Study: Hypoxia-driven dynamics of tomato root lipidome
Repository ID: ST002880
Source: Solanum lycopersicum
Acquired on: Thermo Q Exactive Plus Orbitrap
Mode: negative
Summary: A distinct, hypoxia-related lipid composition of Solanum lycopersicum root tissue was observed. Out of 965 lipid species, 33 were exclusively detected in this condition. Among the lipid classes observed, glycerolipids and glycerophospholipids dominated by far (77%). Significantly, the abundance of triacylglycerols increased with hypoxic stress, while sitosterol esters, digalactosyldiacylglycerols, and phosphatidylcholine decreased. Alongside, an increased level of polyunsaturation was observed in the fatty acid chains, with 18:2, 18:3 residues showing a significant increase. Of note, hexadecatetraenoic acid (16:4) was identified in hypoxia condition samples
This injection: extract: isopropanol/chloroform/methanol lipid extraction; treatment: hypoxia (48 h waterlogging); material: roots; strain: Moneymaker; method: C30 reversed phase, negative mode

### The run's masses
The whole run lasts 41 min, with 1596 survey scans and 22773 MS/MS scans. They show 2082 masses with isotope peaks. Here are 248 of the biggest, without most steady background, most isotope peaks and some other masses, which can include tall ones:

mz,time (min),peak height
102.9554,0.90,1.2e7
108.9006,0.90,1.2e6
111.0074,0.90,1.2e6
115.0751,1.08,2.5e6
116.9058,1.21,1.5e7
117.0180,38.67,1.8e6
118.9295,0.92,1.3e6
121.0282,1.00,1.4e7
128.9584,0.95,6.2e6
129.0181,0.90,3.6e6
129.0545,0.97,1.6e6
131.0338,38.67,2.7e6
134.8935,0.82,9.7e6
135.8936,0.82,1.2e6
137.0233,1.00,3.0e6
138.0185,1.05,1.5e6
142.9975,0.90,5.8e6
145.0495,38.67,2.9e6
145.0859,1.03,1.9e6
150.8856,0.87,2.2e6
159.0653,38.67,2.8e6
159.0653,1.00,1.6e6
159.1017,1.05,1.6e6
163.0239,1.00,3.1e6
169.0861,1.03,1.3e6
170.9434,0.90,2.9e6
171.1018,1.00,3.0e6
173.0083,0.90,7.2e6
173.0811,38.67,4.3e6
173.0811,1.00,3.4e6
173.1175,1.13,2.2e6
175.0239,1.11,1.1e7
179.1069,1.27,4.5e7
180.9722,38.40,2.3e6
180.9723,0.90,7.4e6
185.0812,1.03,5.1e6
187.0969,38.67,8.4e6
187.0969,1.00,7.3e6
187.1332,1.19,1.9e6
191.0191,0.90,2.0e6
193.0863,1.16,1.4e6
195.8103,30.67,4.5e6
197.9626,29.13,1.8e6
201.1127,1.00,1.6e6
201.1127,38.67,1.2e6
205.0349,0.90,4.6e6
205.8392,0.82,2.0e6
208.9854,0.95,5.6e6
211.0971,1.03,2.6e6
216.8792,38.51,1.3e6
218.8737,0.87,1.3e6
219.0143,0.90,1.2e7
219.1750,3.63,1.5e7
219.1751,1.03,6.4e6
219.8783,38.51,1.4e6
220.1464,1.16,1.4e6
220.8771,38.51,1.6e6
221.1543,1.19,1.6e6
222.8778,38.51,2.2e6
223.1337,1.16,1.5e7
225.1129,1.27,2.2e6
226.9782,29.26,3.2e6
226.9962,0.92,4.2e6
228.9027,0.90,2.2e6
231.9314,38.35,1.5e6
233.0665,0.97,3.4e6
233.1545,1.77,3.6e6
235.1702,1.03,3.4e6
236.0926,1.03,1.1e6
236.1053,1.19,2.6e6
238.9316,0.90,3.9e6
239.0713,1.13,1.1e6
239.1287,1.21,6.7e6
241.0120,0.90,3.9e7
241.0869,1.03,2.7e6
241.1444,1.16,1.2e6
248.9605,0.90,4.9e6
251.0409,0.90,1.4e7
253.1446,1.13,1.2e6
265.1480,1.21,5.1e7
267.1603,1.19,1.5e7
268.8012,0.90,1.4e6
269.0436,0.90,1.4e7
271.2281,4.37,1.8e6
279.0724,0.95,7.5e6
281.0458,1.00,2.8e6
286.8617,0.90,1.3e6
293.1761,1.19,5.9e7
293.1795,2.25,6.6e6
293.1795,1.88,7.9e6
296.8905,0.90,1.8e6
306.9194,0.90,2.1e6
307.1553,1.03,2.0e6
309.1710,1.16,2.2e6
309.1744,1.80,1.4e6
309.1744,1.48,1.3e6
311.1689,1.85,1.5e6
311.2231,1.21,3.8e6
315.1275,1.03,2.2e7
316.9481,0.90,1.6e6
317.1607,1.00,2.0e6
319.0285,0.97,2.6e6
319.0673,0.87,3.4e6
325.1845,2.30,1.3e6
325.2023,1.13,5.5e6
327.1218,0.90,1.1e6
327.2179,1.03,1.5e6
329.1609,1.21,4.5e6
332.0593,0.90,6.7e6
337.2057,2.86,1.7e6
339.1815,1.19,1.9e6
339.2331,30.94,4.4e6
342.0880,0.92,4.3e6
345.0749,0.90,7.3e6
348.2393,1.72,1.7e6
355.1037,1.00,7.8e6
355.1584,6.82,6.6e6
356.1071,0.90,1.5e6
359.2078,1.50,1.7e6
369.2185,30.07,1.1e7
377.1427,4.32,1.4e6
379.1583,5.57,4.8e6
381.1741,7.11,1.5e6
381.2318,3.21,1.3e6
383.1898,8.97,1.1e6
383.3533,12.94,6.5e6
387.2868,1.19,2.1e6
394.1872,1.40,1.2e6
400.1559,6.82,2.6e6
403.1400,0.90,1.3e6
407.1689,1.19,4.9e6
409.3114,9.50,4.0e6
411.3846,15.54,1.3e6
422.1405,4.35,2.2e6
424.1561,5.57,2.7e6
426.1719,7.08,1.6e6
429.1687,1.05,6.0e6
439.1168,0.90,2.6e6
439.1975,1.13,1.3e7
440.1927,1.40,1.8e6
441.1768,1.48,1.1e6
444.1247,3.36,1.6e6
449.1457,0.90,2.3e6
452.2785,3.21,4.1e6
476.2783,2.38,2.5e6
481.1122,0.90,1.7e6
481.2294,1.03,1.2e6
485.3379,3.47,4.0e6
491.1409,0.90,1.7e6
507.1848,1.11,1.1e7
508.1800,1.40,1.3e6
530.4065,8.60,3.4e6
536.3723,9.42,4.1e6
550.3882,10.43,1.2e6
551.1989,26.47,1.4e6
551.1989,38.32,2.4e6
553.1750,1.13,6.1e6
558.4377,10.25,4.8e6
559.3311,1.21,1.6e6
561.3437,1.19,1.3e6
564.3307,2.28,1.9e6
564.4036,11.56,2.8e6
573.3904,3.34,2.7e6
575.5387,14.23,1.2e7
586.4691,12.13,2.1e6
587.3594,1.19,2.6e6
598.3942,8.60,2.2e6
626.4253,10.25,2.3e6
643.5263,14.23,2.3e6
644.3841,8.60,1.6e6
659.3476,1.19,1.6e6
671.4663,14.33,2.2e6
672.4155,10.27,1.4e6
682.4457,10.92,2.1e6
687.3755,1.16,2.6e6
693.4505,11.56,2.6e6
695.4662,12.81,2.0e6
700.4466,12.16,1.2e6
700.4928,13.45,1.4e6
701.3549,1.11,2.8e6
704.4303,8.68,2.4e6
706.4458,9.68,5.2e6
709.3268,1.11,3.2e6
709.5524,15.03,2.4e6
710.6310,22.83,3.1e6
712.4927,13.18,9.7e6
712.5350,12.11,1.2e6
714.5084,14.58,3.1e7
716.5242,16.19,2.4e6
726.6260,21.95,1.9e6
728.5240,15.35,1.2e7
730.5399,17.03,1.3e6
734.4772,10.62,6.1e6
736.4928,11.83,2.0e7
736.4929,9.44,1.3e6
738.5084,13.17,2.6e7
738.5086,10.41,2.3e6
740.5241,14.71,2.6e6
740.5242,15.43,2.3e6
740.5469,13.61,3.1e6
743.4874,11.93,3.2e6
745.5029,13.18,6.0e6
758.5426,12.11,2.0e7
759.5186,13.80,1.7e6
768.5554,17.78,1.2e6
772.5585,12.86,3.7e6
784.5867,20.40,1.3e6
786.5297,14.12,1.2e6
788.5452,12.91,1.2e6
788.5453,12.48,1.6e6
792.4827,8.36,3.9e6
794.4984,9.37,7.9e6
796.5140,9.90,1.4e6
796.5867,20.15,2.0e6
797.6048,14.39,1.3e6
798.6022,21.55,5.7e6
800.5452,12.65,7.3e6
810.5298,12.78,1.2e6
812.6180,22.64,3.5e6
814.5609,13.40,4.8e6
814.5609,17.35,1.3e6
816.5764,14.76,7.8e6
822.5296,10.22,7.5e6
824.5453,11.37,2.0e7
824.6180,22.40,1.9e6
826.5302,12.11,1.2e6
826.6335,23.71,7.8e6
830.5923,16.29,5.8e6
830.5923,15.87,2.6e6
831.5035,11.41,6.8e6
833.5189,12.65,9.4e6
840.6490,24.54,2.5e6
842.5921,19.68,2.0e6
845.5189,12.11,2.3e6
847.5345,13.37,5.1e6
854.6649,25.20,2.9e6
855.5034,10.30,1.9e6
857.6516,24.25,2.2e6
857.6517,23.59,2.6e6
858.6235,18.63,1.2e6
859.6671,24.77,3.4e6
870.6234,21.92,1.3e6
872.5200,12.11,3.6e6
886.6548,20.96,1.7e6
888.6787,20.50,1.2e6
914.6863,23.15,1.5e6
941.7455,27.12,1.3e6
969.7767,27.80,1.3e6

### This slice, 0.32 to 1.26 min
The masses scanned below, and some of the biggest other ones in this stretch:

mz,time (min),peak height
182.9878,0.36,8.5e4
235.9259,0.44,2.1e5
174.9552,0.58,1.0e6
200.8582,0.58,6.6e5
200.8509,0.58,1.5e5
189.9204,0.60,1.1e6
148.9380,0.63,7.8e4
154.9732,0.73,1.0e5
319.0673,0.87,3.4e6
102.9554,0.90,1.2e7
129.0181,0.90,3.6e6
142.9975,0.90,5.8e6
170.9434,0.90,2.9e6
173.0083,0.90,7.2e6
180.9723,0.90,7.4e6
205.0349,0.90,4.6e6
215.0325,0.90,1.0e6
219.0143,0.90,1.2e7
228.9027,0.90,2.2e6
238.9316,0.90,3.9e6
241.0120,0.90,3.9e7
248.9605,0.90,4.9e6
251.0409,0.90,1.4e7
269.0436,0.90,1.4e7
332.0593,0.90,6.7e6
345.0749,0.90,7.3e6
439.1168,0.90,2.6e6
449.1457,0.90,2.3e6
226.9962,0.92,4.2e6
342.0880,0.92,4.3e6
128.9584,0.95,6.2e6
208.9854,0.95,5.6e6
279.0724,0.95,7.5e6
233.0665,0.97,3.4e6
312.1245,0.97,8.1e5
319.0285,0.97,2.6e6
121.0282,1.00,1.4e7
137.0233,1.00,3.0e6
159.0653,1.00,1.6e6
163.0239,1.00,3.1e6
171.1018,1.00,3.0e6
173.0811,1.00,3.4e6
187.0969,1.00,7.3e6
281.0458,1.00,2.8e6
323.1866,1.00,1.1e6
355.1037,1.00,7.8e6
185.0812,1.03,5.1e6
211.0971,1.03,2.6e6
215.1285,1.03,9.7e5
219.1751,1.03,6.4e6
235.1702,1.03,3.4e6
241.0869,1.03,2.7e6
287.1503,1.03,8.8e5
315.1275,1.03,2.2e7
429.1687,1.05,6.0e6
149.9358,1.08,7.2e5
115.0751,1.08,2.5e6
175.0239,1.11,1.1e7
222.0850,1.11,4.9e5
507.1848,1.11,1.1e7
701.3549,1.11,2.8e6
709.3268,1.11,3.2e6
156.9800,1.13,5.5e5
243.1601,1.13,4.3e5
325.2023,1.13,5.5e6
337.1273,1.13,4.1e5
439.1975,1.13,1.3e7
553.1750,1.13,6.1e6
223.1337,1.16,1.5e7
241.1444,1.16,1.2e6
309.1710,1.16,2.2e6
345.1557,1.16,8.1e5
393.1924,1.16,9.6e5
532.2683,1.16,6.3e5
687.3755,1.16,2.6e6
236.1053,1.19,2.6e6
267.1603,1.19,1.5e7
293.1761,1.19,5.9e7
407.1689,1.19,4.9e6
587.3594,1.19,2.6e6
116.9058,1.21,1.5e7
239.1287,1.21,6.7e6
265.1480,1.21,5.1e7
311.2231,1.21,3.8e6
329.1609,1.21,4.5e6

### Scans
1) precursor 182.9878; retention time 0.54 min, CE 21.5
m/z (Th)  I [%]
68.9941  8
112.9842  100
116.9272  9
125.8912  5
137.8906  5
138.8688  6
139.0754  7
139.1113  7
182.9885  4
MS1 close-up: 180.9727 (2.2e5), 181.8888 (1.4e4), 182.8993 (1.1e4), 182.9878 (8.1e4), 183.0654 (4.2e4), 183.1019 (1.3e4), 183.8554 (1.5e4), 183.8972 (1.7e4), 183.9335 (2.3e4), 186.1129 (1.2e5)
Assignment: Reads as inorganic or metal-containing ion.

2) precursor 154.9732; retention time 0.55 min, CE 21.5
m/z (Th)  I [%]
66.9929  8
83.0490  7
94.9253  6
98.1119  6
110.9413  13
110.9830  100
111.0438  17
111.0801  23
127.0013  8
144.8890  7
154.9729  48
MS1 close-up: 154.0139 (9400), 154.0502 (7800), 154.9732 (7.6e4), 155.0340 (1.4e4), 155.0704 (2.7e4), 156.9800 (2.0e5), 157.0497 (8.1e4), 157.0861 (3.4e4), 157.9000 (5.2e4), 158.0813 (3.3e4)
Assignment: Reads as inorganic or metal-containing ion.

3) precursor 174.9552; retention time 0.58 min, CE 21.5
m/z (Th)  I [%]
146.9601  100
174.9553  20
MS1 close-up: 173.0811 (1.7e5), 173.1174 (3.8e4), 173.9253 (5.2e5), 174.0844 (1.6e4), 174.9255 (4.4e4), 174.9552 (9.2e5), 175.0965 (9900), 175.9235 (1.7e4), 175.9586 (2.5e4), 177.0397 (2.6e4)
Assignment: Reads as inorganic or metal-containing ion.

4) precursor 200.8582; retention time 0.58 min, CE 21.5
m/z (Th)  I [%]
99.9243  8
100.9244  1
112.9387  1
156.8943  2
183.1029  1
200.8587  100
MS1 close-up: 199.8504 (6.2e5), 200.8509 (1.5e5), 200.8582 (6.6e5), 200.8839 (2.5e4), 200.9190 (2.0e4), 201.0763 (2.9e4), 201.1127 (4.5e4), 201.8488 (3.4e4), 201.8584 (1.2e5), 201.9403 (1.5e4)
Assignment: Reads as inorganic or metal-containing ion. A better scan would help confirm this.

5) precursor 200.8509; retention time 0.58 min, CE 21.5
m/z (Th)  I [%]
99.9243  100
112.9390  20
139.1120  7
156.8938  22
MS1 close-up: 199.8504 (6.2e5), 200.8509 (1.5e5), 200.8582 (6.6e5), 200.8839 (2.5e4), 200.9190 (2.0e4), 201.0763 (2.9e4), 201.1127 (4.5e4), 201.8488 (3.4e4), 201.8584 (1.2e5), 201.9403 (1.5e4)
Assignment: Reads as inorganic or metal-containing ion. A better scan would help confirm this. The spectrum may be mixed.

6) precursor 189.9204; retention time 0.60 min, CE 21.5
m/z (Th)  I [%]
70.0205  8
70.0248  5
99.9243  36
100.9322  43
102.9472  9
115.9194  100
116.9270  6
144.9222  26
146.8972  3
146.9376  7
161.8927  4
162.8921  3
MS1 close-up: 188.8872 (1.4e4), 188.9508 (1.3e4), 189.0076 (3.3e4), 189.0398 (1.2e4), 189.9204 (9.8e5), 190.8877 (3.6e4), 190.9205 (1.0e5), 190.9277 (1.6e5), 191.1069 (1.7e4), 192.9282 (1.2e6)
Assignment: Reads as inorganic or metal-containing ion.

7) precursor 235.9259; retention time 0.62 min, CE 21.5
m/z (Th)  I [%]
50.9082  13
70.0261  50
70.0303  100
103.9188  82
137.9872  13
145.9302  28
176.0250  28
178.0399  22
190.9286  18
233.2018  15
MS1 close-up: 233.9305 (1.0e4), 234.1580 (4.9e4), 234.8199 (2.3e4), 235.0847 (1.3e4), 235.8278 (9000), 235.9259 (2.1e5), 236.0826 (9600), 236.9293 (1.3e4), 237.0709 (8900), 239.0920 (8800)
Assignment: Reads as inorganic or metal-containing ion. A better scan would help confirm this.

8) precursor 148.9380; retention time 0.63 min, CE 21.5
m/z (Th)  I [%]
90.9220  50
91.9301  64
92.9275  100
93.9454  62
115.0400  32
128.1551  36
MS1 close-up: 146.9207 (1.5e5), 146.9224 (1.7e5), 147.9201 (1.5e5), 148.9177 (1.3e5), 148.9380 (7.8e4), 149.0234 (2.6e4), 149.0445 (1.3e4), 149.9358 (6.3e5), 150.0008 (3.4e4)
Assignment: Reads as inorganic or metal-containing ion. The spectrum may be mixed.

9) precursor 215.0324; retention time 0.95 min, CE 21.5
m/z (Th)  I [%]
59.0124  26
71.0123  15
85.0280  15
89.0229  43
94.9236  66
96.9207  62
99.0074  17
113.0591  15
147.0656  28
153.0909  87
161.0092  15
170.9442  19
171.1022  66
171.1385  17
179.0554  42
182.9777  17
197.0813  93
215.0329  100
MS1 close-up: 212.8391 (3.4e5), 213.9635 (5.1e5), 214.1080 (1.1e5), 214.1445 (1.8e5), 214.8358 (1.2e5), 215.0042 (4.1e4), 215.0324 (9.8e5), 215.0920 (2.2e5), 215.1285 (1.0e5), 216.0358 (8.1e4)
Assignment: Neutral losses: HCl to 179.0554.

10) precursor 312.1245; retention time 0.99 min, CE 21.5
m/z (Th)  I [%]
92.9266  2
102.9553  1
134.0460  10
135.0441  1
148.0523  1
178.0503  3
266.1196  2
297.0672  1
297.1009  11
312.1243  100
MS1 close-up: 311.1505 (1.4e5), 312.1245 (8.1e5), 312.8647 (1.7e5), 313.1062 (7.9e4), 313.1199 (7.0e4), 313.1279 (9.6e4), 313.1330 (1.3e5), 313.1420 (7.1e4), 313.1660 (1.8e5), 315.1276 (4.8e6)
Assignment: The ion is C18H18NO4-.
Peaks: 312.1243 precursor; 297.1009 C17H15NO4-•; 178.0503 C9H8NO3-; 134.0460 C4H8NO4-

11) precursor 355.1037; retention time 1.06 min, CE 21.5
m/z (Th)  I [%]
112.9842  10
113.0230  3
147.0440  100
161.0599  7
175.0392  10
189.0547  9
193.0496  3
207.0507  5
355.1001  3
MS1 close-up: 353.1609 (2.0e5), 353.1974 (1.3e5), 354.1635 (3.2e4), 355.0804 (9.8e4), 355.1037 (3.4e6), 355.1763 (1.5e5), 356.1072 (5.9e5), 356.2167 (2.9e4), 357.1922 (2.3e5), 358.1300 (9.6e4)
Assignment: The ion is C16H19O9-.

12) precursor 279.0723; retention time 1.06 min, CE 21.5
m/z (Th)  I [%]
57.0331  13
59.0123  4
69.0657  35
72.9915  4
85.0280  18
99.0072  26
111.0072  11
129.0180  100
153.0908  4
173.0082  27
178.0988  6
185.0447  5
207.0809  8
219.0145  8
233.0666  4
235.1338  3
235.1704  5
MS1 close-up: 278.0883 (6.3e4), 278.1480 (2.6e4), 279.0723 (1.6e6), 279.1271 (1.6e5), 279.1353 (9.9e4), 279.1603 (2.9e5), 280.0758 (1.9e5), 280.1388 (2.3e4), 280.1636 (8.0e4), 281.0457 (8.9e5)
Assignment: The ion is C10H15O9-.

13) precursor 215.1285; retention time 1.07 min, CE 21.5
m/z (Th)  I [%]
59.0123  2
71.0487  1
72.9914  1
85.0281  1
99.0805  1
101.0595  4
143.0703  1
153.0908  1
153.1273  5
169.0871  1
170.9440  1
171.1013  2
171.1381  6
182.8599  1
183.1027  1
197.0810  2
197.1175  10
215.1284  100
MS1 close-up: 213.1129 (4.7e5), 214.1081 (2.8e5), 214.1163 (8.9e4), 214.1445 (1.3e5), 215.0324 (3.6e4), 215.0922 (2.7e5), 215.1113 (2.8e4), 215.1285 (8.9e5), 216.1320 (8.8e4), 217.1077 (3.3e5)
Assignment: Likely formula C11H20O4 ([M-H]-, ion C11H19O4-).
Peaks: 215.1284 precursor; 197.1175 C11H17O3- loss of H2O; 183.1027 C10H15O3- loss of CH4O; 171.1381 C10H19O2- loss of CO2; 169.0871 C9H13O3- loss of C2H6O; 99.0805 C6H11O-

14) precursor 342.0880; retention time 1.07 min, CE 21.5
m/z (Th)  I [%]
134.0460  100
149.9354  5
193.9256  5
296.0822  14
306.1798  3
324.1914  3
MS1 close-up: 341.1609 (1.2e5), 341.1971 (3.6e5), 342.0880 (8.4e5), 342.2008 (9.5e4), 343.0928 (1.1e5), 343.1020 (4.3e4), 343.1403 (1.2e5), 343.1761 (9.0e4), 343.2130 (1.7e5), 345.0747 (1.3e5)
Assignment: The ion is C12H16N5O5S-. A better scan would help confirm this.
Peaks: 296.0822 C11H14N5O3S- loss of CH2O2; 134.0460 C4H8NO4-

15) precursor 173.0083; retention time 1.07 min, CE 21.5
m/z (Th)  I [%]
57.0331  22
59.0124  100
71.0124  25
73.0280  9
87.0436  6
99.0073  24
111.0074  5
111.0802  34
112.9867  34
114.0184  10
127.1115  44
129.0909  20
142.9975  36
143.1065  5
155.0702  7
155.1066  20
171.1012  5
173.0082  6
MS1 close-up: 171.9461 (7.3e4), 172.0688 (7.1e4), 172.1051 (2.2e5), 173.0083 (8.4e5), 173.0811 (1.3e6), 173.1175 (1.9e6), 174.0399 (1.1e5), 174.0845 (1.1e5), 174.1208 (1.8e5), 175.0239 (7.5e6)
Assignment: Comes out with scan 12, whose fragments include this mass, so it may be a piece formed before the scan. From this scan alone: Neutral losses: CH2O to 142.9975, C2H4O2 to 112.9867. The spectrum may be mixed.

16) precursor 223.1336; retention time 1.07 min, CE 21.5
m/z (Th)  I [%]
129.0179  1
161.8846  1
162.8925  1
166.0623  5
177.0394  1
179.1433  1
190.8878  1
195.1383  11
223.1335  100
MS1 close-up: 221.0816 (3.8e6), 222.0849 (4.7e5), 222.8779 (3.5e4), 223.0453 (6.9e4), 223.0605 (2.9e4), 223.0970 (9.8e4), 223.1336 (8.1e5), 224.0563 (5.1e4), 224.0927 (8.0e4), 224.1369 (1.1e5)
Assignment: Tentative composition C13H19O3-. Another ion of the same compound would help confirm this.
Peaks: 223.1335 precursor; 195.1383 C12H19O2- loss of CO; 179.1433 C12H19O- loss of CO2

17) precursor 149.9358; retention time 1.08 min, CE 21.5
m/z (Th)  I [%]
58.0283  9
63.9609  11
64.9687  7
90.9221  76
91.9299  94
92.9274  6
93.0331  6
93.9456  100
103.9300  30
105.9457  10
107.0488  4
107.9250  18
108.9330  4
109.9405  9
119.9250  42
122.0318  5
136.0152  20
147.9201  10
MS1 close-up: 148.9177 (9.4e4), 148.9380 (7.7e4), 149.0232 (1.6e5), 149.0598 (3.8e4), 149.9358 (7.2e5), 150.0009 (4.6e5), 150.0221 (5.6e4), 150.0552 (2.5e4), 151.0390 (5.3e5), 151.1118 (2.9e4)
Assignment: Reads as inorganic or metal-containing ion.

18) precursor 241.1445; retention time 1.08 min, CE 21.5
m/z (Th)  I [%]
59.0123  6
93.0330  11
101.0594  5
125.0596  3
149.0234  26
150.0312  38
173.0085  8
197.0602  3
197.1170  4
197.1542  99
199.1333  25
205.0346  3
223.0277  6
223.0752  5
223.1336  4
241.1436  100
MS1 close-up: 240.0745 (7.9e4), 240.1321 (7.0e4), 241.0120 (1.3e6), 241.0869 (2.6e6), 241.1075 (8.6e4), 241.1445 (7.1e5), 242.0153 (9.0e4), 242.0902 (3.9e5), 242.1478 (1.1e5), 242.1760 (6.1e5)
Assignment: Tentative composition C13H21O4-. The spectrum may be mixed.
Peaks: 241.1436 precursor; 223.1336 C13H19O3- loss of H2O; 199.1333 C11H19O3- loss of C2H2O; 197.1542 C12H21O2- loss of CO2

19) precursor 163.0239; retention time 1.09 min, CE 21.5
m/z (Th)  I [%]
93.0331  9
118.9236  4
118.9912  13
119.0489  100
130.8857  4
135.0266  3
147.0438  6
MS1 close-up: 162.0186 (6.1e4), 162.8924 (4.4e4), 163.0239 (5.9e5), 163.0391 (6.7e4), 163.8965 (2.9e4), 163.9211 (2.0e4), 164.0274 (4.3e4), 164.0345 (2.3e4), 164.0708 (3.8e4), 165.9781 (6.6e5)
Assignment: Reads as inorganic or metal-containing ion. A better scan would help confirm this.

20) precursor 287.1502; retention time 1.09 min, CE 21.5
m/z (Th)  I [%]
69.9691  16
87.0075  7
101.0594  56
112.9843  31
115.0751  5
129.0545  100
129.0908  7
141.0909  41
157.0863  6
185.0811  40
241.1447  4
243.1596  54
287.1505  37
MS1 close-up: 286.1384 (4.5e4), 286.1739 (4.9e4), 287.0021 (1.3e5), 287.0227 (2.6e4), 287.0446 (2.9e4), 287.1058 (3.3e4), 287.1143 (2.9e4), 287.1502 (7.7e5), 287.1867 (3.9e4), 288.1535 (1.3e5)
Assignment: The ion is C14H23O6-. Another ion of the same compound would help confirm this.

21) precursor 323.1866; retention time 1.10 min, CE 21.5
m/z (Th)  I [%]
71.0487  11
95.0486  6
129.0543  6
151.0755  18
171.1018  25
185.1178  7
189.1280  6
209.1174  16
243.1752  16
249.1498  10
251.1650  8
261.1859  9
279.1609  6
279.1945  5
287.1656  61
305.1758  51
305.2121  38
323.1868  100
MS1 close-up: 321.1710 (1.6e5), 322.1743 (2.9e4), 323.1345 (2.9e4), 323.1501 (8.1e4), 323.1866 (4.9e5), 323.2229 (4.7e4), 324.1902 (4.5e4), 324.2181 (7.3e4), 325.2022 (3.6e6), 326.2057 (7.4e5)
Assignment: The ion is C18H27O5-.
Peaks: 323.1868 precursor; 305.1758 C18H25O4- loss of H2O; 287.1656 C18H23O3- loss of 2 H2O; 279.1609 C16H23O4- loss of C2H4O; 261.1859 C17H25O2- loss of CH2O3; 251.1650 C15H23O3- loss of C3H4O2; 249.1498 C15H21O3- loss of C3H6O2; 243.1752 C17H23O- loss of CH4O4; 209.1174 C12H17O3-; 189.1280 C13H17O-; 185.1178 C10H17O3-; 171.1018 C9H15O3-; 151.0755 C9H11O2-

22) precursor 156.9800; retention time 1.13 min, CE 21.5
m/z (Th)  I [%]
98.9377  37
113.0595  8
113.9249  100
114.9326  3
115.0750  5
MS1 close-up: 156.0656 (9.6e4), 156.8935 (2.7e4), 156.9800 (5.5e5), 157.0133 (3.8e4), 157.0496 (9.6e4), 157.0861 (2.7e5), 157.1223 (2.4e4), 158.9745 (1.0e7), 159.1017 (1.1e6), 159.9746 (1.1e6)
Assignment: Reads as inorganic or metal-containing ion.

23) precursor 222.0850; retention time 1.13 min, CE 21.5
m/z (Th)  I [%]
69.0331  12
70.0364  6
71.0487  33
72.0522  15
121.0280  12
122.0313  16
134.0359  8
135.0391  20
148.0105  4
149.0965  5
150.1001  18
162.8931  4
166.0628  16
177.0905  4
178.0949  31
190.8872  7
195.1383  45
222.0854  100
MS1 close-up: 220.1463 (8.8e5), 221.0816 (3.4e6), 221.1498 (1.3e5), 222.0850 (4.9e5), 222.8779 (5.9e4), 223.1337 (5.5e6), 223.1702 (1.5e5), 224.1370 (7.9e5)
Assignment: Tentative composition C12H13O4-. What was isolated is the M+1 isotope of that ion.

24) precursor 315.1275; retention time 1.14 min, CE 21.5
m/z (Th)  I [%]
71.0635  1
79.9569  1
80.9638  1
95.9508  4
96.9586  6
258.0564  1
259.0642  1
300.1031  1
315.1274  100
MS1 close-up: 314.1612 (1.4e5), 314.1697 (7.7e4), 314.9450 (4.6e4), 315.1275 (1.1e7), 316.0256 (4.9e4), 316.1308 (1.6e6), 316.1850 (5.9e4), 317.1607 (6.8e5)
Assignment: Tentative composition C15H23O5S-. A better scan would help confirm this.

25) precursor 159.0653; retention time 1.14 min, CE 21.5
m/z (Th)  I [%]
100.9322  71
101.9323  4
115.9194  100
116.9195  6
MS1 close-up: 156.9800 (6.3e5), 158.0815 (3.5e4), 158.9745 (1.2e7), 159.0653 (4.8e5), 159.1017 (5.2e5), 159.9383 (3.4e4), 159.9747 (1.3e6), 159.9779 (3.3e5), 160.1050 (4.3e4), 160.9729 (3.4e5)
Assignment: Reads as inorganic or metal-containing ion. The spectrum may be mixed.

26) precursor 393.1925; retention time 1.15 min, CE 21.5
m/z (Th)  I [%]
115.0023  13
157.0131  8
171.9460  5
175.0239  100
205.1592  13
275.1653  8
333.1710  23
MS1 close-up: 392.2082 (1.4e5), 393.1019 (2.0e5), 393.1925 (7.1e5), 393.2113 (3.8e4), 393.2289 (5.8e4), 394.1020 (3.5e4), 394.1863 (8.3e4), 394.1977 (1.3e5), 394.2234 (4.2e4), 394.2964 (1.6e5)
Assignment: Tentative composition C21H29O7-.
Peaks: 333.1710 C19H25O5- loss of C2H4O2; 275.1653 C17H23O3-; 205.1592 C14H21O-; 175.0239 C6H7O6-

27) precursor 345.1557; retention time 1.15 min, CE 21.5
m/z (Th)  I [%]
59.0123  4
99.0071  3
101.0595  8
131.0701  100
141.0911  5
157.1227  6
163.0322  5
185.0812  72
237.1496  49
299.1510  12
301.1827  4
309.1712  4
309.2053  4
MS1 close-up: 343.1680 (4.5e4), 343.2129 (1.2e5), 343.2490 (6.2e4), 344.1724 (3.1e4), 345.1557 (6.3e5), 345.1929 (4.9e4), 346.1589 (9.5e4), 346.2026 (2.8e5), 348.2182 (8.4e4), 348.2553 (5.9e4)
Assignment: Tentative composition C16H25O8-.
Peaks: 237.1496 C14H21O3-; 185.0812 C9H13O4-; 157.1227 C9H17O2-

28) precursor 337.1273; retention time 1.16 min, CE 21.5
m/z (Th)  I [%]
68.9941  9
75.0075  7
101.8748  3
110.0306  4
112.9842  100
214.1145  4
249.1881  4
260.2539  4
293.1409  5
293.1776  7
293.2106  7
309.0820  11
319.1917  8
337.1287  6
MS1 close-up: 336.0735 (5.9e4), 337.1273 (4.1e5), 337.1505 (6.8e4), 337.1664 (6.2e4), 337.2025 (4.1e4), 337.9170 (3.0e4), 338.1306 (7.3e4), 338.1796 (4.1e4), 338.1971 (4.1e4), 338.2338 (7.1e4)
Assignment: The ion is C15H22NaO7-. Another ion of the same compound would help confirm this.

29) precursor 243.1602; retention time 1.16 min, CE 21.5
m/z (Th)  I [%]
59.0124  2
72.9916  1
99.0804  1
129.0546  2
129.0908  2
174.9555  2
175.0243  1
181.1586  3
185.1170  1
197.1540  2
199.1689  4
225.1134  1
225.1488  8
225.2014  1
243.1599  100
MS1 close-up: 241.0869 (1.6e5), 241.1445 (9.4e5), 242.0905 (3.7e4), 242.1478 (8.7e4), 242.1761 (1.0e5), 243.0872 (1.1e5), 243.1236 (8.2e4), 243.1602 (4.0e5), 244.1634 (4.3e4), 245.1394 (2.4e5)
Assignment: Tentative composition C13H23O4-. A better scan would help confirm this.

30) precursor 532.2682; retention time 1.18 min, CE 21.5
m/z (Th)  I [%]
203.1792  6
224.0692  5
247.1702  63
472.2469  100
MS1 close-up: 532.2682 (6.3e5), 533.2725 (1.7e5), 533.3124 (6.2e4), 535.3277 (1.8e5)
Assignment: [M+HCOO]- of LPC 16:4, C24H42NO7P (rule-based lipid annotation).
Peaks: 472.2469 C23H39NO7P- loss of C2H4O2; 247.1702 C16H23O2-; 224.0692 C7H15NO5P-

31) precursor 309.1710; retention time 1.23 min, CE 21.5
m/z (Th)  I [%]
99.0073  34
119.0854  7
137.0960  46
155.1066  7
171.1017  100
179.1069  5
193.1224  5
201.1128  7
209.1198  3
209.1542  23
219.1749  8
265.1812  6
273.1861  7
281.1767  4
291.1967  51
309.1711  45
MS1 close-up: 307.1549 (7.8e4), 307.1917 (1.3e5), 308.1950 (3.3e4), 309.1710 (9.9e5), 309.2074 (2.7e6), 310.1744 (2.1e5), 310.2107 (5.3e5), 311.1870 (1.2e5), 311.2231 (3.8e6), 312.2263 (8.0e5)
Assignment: The ion is C17H25O5-. A better scan would help confirm this. The spectrum may be mixed.

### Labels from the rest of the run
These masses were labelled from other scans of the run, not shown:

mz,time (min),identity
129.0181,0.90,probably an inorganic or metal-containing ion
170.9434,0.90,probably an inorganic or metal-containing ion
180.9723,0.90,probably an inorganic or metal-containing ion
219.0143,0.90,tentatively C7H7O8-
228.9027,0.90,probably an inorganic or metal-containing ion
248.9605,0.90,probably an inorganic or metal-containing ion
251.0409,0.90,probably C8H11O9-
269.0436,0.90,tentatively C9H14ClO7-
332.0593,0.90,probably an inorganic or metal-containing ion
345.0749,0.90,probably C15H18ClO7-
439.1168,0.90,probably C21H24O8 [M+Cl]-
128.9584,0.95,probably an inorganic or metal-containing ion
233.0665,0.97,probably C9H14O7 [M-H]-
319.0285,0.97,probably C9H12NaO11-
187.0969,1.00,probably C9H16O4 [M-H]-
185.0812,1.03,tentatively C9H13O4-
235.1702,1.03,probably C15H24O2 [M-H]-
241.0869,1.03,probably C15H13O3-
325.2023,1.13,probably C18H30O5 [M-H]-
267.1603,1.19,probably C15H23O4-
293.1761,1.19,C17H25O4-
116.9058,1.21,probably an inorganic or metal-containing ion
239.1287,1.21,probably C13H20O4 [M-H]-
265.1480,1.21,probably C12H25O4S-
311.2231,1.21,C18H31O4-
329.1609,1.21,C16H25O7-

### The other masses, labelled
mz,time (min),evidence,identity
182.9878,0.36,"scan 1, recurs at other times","probably an inorganic or metal-containing ion (perhaps background, or a peak's tail)"
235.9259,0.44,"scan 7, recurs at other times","probably an inorganic or metal-containing ion (perhaps background, or a peak's tail)"
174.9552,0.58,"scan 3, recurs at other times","probably an inorganic or metal-containing ion (perhaps background, or a peak's tail)"
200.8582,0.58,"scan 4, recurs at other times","probably an inorganic or metal-containing ion (perhaps background, or a peak's tail)"
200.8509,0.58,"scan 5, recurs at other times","probably an inorganic or metal-containing ion (perhaps background, or a peak's tail)"
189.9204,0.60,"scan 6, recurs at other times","probably an inorganic or metal-containing ion (perhaps background, or a peak's tail)"
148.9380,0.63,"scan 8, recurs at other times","probably an inorganic or metal-containing ion (perhaps background, or a peak's tail)"
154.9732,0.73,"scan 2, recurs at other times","probably an inorganic or metal-containing ion (perhaps background, or a peak's tail)"
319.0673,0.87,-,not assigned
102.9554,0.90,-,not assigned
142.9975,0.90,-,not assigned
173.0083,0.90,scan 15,not assigned
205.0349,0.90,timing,probably [M-H]- of the molecule that gives 251.0409 (C7H10O7)
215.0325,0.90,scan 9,not assigned
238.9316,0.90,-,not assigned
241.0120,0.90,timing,probably [M+Cl]- of the molecule that gives 251.0409 (C7H10O7)
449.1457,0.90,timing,probably [M+HCOO]- of the molecule that gives 439.1168 (C21H24O8)
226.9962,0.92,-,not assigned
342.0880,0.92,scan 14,probably C12H16N5O5S-
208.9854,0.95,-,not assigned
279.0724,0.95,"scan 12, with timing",probably [M+HCOO]- of the molecule that gives 233.0665 (C9H14O7)
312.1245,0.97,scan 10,C18H18NO4-
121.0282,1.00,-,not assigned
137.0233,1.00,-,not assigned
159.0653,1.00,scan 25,probably an inorganic or metal-containing ion
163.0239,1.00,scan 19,probably an inorganic or metal-containing ion
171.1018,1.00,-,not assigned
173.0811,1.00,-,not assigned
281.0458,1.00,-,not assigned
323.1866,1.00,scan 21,C18H27O5-
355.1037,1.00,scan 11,probably C16H19O9-
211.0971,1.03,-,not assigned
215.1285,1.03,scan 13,probably C11H20O4 [M-H]-
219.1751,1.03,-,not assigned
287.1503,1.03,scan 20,probably C14H23O6-
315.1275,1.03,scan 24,tentatively C15H23O5S-
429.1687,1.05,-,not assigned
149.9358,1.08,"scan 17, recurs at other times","probably an inorganic or metal-containing ion (perhaps background, or a peak's tail)"
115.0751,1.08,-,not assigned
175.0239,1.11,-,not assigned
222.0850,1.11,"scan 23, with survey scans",probably an isotope peak of 221.0816
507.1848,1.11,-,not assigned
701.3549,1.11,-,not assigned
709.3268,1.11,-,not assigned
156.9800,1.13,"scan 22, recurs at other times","probably an inorganic or metal-containing ion (perhaps background, or a peak's tail)"
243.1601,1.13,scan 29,tentatively C13H23O4-
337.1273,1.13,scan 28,probably C15H22NaO7-
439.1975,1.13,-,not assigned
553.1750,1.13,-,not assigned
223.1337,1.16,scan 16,tentatively C13H19O3-
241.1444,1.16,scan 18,tentatively C13H21O4- (the spectrum may be mixed)
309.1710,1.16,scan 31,probably C17H25O5- (the spectrum may be mixed)
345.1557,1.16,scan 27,tentatively C16H25O8-
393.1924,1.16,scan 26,tentatively C21H29O7-
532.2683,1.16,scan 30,"LPC 16:4, C24H42NO7P [M+HCOO]-"
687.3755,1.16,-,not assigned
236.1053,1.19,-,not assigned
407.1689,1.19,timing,probably [M+CF3COO]- of the molecule that gives 293.1761 (C17H26O4)
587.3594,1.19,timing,probably [2M-H]- of the molecule that gives 293.1761 (C17H26O4)

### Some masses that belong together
- At 0.90 min, 2 masses probably come from one molecule, C21H24O8: 439.1168 [M+Cl]- and 449.1457 [M+HCOO]-.
- At 0.90 min, 3 masses probably come from one molecule, C7H10O7: 251.0409 [M+HCOO]-, 205.0349 [M-H]- and 241.0120 [M+Cl]-.
- At 0.97 min, 2 masses probably come from one molecule, C9H14O7: 233.0665 [M-H]- and 279.0724 [M+HCOO]-.
- At 1.19 min, 3 masses probably come from one molecule, C17H26O4: 293.1761 [M-H]-, 407.1689 [M+CF3COO]- and 587.3594 [2M-H]-.